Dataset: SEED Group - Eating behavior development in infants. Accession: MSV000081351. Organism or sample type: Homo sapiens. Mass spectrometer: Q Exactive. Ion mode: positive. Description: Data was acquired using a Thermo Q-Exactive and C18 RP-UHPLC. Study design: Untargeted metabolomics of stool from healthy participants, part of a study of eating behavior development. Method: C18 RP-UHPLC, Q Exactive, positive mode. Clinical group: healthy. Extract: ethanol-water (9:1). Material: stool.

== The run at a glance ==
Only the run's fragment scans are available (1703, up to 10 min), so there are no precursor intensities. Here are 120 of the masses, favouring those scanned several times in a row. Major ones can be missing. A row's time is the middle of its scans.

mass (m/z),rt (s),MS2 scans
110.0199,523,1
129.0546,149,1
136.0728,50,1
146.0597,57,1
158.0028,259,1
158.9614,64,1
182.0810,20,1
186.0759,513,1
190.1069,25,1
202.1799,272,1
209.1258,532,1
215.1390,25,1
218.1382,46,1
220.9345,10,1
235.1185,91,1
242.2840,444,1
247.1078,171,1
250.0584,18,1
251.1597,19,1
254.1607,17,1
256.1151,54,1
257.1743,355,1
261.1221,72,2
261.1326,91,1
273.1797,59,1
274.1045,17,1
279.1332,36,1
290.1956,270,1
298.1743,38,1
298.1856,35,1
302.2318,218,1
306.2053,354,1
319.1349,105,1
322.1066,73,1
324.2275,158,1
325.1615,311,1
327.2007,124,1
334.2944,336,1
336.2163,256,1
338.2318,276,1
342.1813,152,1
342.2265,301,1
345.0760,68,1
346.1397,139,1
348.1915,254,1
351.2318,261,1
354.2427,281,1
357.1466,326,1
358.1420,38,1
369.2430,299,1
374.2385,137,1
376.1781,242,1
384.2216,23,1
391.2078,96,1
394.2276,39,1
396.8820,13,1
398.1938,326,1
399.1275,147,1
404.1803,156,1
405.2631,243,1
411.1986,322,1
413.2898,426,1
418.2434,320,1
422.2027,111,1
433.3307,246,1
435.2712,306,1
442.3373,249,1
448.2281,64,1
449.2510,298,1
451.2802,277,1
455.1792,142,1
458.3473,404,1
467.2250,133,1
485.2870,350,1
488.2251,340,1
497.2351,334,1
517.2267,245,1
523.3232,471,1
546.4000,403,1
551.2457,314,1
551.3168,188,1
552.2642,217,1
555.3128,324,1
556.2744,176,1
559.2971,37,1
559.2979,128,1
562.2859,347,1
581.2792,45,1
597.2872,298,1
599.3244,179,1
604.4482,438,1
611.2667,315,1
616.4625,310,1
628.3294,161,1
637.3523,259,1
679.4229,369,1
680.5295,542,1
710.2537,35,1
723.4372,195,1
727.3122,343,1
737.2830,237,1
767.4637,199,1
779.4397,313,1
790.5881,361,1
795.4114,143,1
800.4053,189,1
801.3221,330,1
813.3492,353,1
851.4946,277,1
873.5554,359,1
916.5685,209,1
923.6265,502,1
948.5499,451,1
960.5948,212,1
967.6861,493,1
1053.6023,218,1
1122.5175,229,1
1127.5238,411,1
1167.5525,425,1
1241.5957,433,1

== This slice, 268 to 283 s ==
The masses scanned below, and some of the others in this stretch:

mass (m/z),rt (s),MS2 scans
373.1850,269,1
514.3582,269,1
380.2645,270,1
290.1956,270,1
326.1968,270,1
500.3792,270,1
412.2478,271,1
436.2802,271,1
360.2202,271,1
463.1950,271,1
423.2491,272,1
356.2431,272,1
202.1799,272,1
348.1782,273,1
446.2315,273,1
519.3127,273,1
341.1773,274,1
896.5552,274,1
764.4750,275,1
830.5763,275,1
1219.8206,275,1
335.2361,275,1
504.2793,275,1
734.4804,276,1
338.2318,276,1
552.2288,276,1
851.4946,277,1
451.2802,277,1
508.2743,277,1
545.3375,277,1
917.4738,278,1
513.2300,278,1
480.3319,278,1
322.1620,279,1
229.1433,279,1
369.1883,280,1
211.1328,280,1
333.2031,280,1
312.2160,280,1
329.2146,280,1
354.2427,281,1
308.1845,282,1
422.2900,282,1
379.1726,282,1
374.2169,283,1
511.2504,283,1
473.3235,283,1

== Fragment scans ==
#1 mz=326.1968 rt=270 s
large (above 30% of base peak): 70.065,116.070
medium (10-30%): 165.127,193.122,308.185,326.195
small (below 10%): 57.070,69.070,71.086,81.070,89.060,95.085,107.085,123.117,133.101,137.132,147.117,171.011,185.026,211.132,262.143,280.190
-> Likely formula C17H27NO5 ([M+H]+, ion C17H28NO5+). Likely class: Carboxylic acids and derivatives.
Annotated peaks:
m/z 70.065 C4H8N+
m/z 81.070 C6H9+
m/z 95.085 C7H11+
m/z 116.070 C5H10NO2+
m/z 123.117 C9H15+
m/z 137.132 C10H17+
m/z 147.117 C11H15+
m/z 165.127 C11H17O+
m/z 193.122 C12H17O2+
m/z 280.190 C16H26NO3+ (loss of CH2O2)
m/z 308.185 C17H26NO4+ (loss of H2O)
m/z 326.195 precursor

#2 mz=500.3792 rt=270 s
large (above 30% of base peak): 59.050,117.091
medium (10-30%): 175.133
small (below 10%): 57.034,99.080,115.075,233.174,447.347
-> Likely PPG (8), CC(O)COC(C)COC(C)COC(C)COC(C)COC(C)COC(C)COC(C)CO (C24H50O9, [M+NH4]+). Likely class: Organooxygen compounds.
Annotated peaks:
m/z 57.034 C3H5O+
m/z 59.050 C3H7O+
m/z 115.075 C6H11O2+
m/z 117.091 C6H13O2+
m/z 175.133 C9H19O3+
m/z 233.174 C12H25O4+
Candidates for C24H50O9 [M+NH4]+, with the chance of each:
PPG (8), CC(O)COC(C)COC(C)COC(C)COC(C)COC(C)COC(C)COC(C)CO (72%)
CC(O)COC(C)COC(C)COC(C)COCC(C)OCC(C)OCC(C)OCC(C)O (6%)
something else (22%)

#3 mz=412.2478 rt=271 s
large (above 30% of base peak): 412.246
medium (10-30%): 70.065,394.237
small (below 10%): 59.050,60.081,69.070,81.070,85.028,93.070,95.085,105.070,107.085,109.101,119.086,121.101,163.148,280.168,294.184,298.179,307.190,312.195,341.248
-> Ion formula probably C25H34NO4+.
Annotated peaks:
m/z 59.050 C3H7O+
m/z 60.081 C3H10N+
m/z 69.070 C5H9+
m/z 70.065 C4H8N+
m/z 81.070 C6H9+
m/z 85.028 C4H5O2+
m/z 93.070 C7H9+
m/z 95.085 C7H11+
m/z 105.070 C8H9+
m/z 107.085 C8H11+
m/z 109.101 C8H13+
m/z 119.086 C9H11+
m/z 121.101 C9H13+
m/z 163.148 C12H19+
m/z 294.184 C20H24NO+
m/z 307.190 C18H27O4+
m/z 312.195 C20H26NO2+
m/z 341.248 C23H33O2+ (loss of C2HNO2)
m/z 394.237 C25H32NO3+ (loss of H2O)
m/z 412.246 precursor

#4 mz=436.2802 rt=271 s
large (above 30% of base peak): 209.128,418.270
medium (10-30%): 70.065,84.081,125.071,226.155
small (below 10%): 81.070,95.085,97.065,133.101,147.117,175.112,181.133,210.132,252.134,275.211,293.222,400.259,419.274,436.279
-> Ion formula probably C23H38N3O5+.
Annotated peaks:
m/z 70.065 C4H8N+
m/z 84.081 C5H10N+
m/z 125.071 C6H9N2O+
m/z 181.133 C10H17N2O+
m/z 209.128 C11H17N2O2+
m/z 226.155 C11H20N3O2+
m/z 293.222 C17H29N2O2+
m/z 418.270 C23H36N3O4+ (loss of H2O)
m/z 436.279 precursor

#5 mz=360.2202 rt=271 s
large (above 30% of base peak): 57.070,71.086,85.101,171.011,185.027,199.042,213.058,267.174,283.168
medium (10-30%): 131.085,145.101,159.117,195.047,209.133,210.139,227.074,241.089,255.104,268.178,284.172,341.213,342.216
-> Likely formula C18H30O4S ([M+NH4]+, ion C18H34NO4S+). This scan alone may not settle the call.
Annotated peaks:
m/z 57.070 C4H9+
m/z 71.086 C5H11+
m/z 85.101 C6H13+
m/z 131.085 C10H11+
m/z 145.101 C11H13+
m/z 159.117 C12H15+
m/z 171.011 C7H7O3S+
m/z 185.027 C8H9O3S+
m/z 195.047 C10H11O2S+
m/z 209.133 C16H17+
m/z 210.139 C16H18+•

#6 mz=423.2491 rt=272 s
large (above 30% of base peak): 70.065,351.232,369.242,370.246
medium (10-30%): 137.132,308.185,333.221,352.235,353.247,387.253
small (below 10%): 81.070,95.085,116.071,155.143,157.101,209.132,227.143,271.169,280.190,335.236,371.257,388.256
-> Small ions: 157.101 C12H13+, 155.143 C10H19O+, 137.132 C10H17+, 116.071 C5H10NO2+, 95.085 C7H11+, 81.070 C6H9+, 70.065 C4H8N+. Often a marker: 70.065 (proline immonium); isomers are possible. No formula scored well. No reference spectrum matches.

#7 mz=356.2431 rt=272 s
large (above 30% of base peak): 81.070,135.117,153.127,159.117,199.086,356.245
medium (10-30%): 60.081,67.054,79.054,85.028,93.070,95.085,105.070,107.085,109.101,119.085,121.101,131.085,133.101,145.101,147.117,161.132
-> Composition C19H34NO5+; not identified further. Likely class: Fatty Acyls. This scan alone may not settle the call.
Annotated peaks:
m/z 60.081 C3H10N+
m/z 67.054 C5H7+
m/z 79.054 C6H7+
m/z 81.070 C6H9+
m/z 85.028 C4H5O2+
m/z 93.070 C7H9+
m/z 95.085 C7H11+
m/z 105.070 C8H9+
m/z 107.085 C8H11+
m/z 109.101 C8H13+
m/z 119.085 C9H11+
m/z 121.101 C9H13+
m/z 131.085 C10H11+
m/z 135.117 C10H15+
m/z 145.101 C11H13+
m/z 147.117 C11H15+
m/z 153.127 C10H17O+
m/z 159.117 C12H15+
m/z 161.132 C12H17+
m/z 356.245 precursor

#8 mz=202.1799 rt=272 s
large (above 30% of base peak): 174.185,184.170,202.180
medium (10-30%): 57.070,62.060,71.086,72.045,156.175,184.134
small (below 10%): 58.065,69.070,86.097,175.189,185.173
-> Likely formula C11H23NO2 ([M+H]+, ion C11H24NO2+).
Annotated peaks:
m/z 57.070 C4H9+
m/z 62.060 C2H8NO+
m/z 71.086 C5H11+
m/z 72.045 C3H6NO+
m/z 86.097 C5H12N+
m/z 156.175 C10H22N+ (loss of CH2O2)
m/z 174.185 C10H24NO+ (loss of CO)
m/z 184.170 C11H22NO+ (loss of H2O)
m/z 202.180 precursor
Candidates for C11H23NO2 [M+H]+, with the chance of each:
CCCCCCCCN(C=O)CCO (in silico) (19%)
something else (81%)

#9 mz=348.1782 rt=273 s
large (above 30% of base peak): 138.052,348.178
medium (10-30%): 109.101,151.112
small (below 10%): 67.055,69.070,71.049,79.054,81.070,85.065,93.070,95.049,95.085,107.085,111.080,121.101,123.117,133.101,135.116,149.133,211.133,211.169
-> Comes out with scan 1, and the two masses fit one molecule, C17H27NO5, as [M+H]+ there and [M+Na]+ here. Without that clue: Small ions: 151.112 C10H15O+, 149.133 C11H17+, 121.101 C9H13+, 109.101 C8H13+, 107.085 C8H11+, 95.085 C7H11+, 93.070 C7H9+, 81.070 C6H9+, 67.055 C5H7+. No formula scored well. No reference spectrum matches.

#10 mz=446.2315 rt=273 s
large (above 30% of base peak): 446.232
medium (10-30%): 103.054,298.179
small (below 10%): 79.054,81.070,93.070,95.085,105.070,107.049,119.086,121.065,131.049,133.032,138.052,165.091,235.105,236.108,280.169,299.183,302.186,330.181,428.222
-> Precursor loses H2O to 428.222. Candidate ion formulas, none certain: C20H36N3O6S+ 0.73. If right, neutral C20H35N3O6S, [M+H]+. If C20H36N3O6S+: assigned ions: 428.222 C20H34N3O5S+, 330.181 C18H24N3O3+, 302.186 C17H24N3O2+, 165.091 C10H13O2+, 133.032 C5H9O2S+, 131.049 C9H7O+, 121.065 C8H9O+, 119.086 C9H11+, 107.049 C7H7O+, 105.070 C8H9+, 103.054 C8H7+, 95.085 C7H11+, 93.070 C7H9+, 81.070 C6H9+, 79.054 C6H7+. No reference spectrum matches.

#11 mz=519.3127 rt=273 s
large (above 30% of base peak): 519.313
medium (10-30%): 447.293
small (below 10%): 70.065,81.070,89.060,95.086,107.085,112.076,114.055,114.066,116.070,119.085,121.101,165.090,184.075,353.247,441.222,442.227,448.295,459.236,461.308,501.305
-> Likely formula C24H48O10 ([M+Na]+, ion C24H48NaO10+). This scan alone may not settle the call.
Annotated peaks:
m/z 89.060 C4H9O2+
m/z 165.090 C10H13O2+
m/z 447.293 C21H44NaO8+ (loss of C3H4O2)
m/z 461.308 C22H46NaO8+ (loss of C2H2O2)
m/z 501.305 C24H46NaO9+ (loss of H2O)
m/z 519.313 precursor
Candidates for C24H48O10 [M+Na]+, with the chance of each:
CCCCCCCOCCOCCOCCOCCOCCOCCOCCOCCC(=O)O (22%)
CCCCCCCCCCCC(=O)OCC(O)COCC(O)COCC(O)COCC(O)CO (4%)
CCCCCCC(OCC(O)CO)C(O)C(O)C(CCCCCCCC(=O)O)OCC(O)CO (3%)
something else (71%)

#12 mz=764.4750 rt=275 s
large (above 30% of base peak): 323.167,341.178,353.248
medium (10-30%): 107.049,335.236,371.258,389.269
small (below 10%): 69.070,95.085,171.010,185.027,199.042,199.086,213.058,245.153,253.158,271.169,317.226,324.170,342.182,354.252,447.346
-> Small ions: 107.049 C7H7O+, 95.085 C7H11+, 69.070 C5H9+. No formula scored well. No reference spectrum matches.

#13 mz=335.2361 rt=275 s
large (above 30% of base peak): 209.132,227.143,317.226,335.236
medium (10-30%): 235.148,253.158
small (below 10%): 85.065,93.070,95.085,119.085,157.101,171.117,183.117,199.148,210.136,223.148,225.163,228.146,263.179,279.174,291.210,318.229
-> Ion formula probably C24H31O+.
Annotated peaks:
m/z 85.065 C5H9O+
m/z 93.070 C7H9+
m/z 95.085 C7H11+
m/z 119.085 C9H11+
m/z 157.101 C12H13+
m/z 171.117 C13H15+
m/z 183.117 C14H15+
m/z 199.148 C15H19+
m/z 209.132 C16H17+
m/z 223.148 C17H19+
m/z 225.163 C17H21+
m/z 227.143 C16H19O+
m/z 235.148 C18H19+
m/z 253.158 C18H21O+ (loss of C6H10)
m/z 263.179 C20H23+ (loss of C4H8O)
m/z 279.174 C20H23O+ (loss of C4H8)
m/z 291.210 C22H27+ (loss of C2H4O)
m/z 317.226 C24H29+ (loss of H2O)
m/z 335.236 precursor

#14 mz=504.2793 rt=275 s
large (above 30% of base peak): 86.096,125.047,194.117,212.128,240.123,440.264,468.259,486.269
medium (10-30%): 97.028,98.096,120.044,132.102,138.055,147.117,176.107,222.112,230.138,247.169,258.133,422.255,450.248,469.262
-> Composition C24H42NO10+; not identified further.
Annotated peaks:
m/z 86.096 C5H12N+
m/z 97.028 C5H5O2+
m/z 98.096 C6H12N+
m/z 120.044 C7H6NO+
m/z 125.047 C6H7NO2+•
m/z 132.102 C6H14NO2+
m/z 138.055 C7H8NO2+
m/z 147.117 C11H15+
m/z 176.107 C11H14NO+
m/z 194.117 C11H16NO2+
m/z 212.128 C11H18NO3+
m/z 222.112 C12H16NO3+
m/z 230.138 C11H20NO4+
m/z 240.123 C12H18NO4+
m/z 247.169 C16H23O2+
m/z 258.133 C12H20NO5+
m/z 422.255 C23H36NO6+
m/z 440.264 C23H38NO7+ (loss of CH2O2 + H2O)
m/z 450.248 C24H36NO7+ (loss of 3 H2O)
m/z 468.259 C24H38NO8+ (loss of 2 H2O)
m/z 486.269 C24H40NO9+ (loss of H2O)

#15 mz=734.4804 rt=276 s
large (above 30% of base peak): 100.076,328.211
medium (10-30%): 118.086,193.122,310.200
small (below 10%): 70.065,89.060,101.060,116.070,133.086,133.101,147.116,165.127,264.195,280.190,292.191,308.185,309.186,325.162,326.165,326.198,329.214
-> Small ions: 118.086 C5H12NO2+, 116.070 C5H10NO2+, 101.060 C5H9O2+, 100.076 C5H10NO+, 89.060 C4H9O2+. No formula scored well. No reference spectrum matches.

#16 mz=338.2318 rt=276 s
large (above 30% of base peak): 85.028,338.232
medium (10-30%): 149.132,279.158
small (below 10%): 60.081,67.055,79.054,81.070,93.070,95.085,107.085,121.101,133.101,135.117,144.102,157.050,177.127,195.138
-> Lipid: CAR 12:3 (C19H31NO4, [M+H]+). Double-bond position and branching are not determined.
Annotated peaks:
m/z 60.081 C3H10N+
m/z 79.054 C6H7+
m/z 85.028 C4H5O2+
m/z 93.070 C7H9+
m/z 149.132 C11H17+
m/z 177.127 C12H17O+
m/z 279.158 C16H23O4+ (loss of C3H9N)
m/z 338.232 precursor

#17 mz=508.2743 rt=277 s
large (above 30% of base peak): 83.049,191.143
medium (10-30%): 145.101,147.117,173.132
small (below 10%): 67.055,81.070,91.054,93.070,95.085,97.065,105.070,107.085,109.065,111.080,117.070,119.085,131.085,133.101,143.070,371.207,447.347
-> Likely formula C23H38O11 ([M+NH4]+, ion C23H42NO11+).
Annotated peaks:
m/z 81.070 C6H9+
m/z 83.049 C5H7O+
m/z 91.054 C7H7+
m/z 93.070 C7H9+
m/z 95.085 C7H11+
m/z 105.070 C8H9+
m/z 109.065 C7H9O+
m/z 111.080 C7H11O+
m/z 117.070 C9H9+
m/z 119.085 C9H11+
m/z 131.085 C10H11+
m/z 145.101 C11H13+
m/z 147.117 C11H15+
m/z 173.132 C13H17+
m/z 191.143 C13H19O+

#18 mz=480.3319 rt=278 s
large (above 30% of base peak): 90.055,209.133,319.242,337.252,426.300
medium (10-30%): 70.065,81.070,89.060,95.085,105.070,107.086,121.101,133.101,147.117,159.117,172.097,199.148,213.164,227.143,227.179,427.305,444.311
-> [M+H]+ of C27H45NO6: Ala-CA, CC(NC(=O)CCC(C)C1CCC2C3C(O)CC4CC(O)CCC4(C)C3CC(O)C12C)C(=O)O, or an isomer much like it.
Annotated peaks:
m/z 70.065 C4H8N+
m/z 81.070 C6H9+
m/z 90.055 C3H8NO2+
m/z 95.085 C7H11+
m/z 105.070 C8H9+
m/z 107.086 C8H11+
m/z 121.101 C9H13+
m/z 147.117 C11H15+
m/z 159.117 C12H15+
m/z 172.097 C8H14NO3+
m/z 199.148 C15H19+
m/z 209.133 C16H17+
m/z 213.164 C16H21+
m/z 227.143 C16H19O+
m/z 227.179 C17H23+
m/z 319.242 C24H31+
m/z 337.252 C24H33O+
m/z 426.300 C27H40NO3+ (loss of 3 H2O)
m/z 444.311 C27H42NO4+ (loss of 2 H2O)
Candidates for C27H45NO6 [M+H]+, with the chance of each:
Ala-CA, CC(NC(=O)CCC(C)C1CCC2C3C(O)CC4CC(O)CCC4(C)C3CC(O)C12C)C(=O)O (18%)
CC(CCC(=O)NCCC(=O)O)C1CCC2C3C(O)CC4CC(O)CCC4(C)C3CC(O)C12C (3%)
something else (79%)

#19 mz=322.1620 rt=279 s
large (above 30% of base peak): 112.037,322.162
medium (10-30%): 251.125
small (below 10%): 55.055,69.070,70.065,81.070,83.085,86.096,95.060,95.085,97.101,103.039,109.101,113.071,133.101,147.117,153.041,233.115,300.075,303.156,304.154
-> Likely formula C15H25NO5 ([M+Na]+, ion C15H25NNaO5+). Likely class: Carboxylic acids and derivatives.
Annotated peaks:
m/z 69.070 C5H9+
m/z 81.070 C6H9+
m/z 83.085 C6H11+
m/z 95.085 C7H11+
m/z 103.039 C4H7O3+
m/z 109.101 C8H13+
m/z 112.037 C3H7NNaO2+
m/z 233.115 C12H18NaO3+ (loss of C3H7NO2)
m/z 251.125 C12H20NaO4+ (loss of C3H5NO)
m/z 322.162 precursor

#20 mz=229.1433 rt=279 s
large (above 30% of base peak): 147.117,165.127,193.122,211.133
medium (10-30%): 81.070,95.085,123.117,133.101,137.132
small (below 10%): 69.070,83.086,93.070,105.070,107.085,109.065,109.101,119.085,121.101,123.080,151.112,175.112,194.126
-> Likely formula C12H20O4 ([M+H]+, ion C12H21O4+).
Annotated peaks:
m/z 69.070 C5H9+
m/z 81.070 C6H9+
m/z 83.086 C6H11+
m/z 93.070 C7H9+
m/z 95.085 C7H11+
m/z 105.070 C8H9+
m/z 107.085 C8H11+
m/z 109.065 C7H9O+
m/z 109.101 C8H13+
m/z 119.085 C9H11+
m/z 121.101 C9H13+
m/z 123.080 C8H11O+
m/z 123.117 C9H15+
m/z 137.132 C10H17+ (loss of C2H4O4)
m/z 147.117 C11H15+
m/z 151.112 C10H15O+ (loss of C2H6O3)
m/z 165.127 C11H17O+ (loss of CH2O2 + H2O)
m/z 175.112 C12H15O+ (loss of 3 H2O)
m/z 193.122 C12H17O2+ (loss of 2 H2O)
m/z 211.133 C12H19O3+ (loss of H2O)

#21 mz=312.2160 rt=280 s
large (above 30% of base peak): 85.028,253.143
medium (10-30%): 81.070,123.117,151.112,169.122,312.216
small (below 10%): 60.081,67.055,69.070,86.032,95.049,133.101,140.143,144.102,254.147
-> CAR 10:2, C17H29NO4, [M+H]+; acylcarnitine by its class-specific fragments. Double-bond position and branching are not determined.
Annotated peaks:
m/z 60.081 C3H10N+
m/z 67.055 C5H7+
m/z 81.070 C6H9+
m/z 85.028 C4H5O2+
m/z 95.049 C6H7O+
m/z 123.117 C9H15+
m/z 151.112 C10H15O+
m/z 169.122 C10H17O2+
m/z 253.143 C14H21O4+ (loss of C3H9N)
m/z 312.216 precursor

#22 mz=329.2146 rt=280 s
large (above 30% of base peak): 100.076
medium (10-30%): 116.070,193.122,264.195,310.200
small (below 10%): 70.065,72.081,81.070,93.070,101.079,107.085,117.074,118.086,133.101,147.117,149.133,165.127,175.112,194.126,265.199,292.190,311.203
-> Small ions: 165.127 C11H17O+, 118.086 C5H12NO2+, 116.070 C5H10NO2+, 107.085 C8H11+, 100.076 C5H10NO+, 70.065 C4H8N+. No formula scored well. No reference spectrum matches.

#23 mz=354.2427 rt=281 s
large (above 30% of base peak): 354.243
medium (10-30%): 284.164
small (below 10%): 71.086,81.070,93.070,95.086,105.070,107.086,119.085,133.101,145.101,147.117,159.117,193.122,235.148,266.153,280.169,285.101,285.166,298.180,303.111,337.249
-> Formula C23H31NO2 ([M+H]+), rings plus double bonds: 9. No structure assigned.
Annotated peaks:
m/z 71.086 C5H11+
m/z 81.070 C6H9+
m/z 93.070 C7H9+
m/z 95.086 C7H11+
m/z 105.070 C8H9+
m/z 107.086 C8H11+
m/z 119.085 C9H11+
m/z 145.101 C11H13+
m/z 147.117 C11H15+
m/z 159.117 C12H15+
m/z 193.122 C12H17O2+
m/z 235.148 C18H19+
m/z 266.153 C18H20NO+ (loss of C5H12O)
m/z 280.169 C19H22NO+ (loss of C4H10O)
m/z 284.164 C18H22NO2+ (loss of C5H10)
m/z 298.180 C19H24NO2+ (loss of C4H8)
m/z 354.243 precursor

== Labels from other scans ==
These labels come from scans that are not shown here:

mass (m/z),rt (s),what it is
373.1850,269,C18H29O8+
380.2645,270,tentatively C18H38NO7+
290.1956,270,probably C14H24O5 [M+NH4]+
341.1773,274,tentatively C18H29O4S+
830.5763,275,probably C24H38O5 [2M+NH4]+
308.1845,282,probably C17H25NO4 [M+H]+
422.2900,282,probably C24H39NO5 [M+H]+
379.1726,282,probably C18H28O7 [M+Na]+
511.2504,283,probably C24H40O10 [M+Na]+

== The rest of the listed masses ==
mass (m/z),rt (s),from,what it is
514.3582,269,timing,probably [M+NH4]+ of the molecule that gives 519.3127 (C24H48O10)
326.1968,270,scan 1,probably C17H27NO5 [M+H]+
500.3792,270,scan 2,"likely PPG (8), C24H50O9 [M+NH4]+, usually a lab contaminant"
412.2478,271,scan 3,tentatively C25H34NO4+
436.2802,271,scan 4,tentatively C23H38N3O5+
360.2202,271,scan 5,probably C18H30O4S [M+NH4]+
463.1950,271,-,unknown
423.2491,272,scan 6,unknown
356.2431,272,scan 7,probably C19H34NO5+
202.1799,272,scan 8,probably C11H23NO2 [M+H]+
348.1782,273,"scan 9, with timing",probably [M+Na]+ of the molecule that gives 326.1968 (C17H27NO5)
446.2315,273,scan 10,unknown
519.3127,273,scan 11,probably C24H48O10 [M+Na]+
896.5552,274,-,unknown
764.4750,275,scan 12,unknown
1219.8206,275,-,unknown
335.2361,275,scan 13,tentatively C24H31O+
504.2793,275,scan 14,C24H42NO10+
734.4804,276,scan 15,unknown
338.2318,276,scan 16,"CAR 12:3, C19H31NO4 [M+H]+"
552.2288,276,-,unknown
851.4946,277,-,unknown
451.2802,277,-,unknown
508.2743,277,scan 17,probably C23H38O11 [M+NH4]+
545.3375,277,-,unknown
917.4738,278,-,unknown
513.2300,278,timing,probably [M+Na]+ of the molecule that gives 508.2743 (C23H38O11)
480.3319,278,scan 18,"Ala-CA or an isomer, C27H45NO6 [M+H]+"
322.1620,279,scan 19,probably C15H25NO5 [M+Na]+
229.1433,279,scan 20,probably C12H20O4 [M+H]+
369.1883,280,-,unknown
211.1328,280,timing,probably [M+H-H2O]+ of the molecule that gives 229.1433 (C12H20O4)
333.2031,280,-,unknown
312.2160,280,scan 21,"CAR 10:2, C17H29NO4 [M+H]+"
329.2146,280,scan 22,unknown
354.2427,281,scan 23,probably C23H31NO2 [M+H]+
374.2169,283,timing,probably [M+NH4]+ of the molecule that gives 379.1726 (C18H28O7)
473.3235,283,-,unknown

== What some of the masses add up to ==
- At 270 s, 2 masses probably come from one molecule, C17H27NO5: 326.1968 [M+H]+ and 348.1782 [M+Na]+.
- At 273 s, 2 masses probably come from one molecule, C24H48O10: 519.3127 [M+Na]+ and 514.3582 [M+NH4]+.
- At 277 s, 2 masses probably come from one molecule, C23H38O11: 508.2743 [M+NH4]+ and 513.2300 [M+Na]+.
- At 279 s, 2 masses probably come from one molecule, C12H20O4: 229.1433 [M+H]+ and 211.1328 [M+H-H2O]+.
- At 282 s, 2 masses probably come from one molecule, C18H28O7: 379.1726 [M+Na]+ and 374.2169 [M+NH4]+.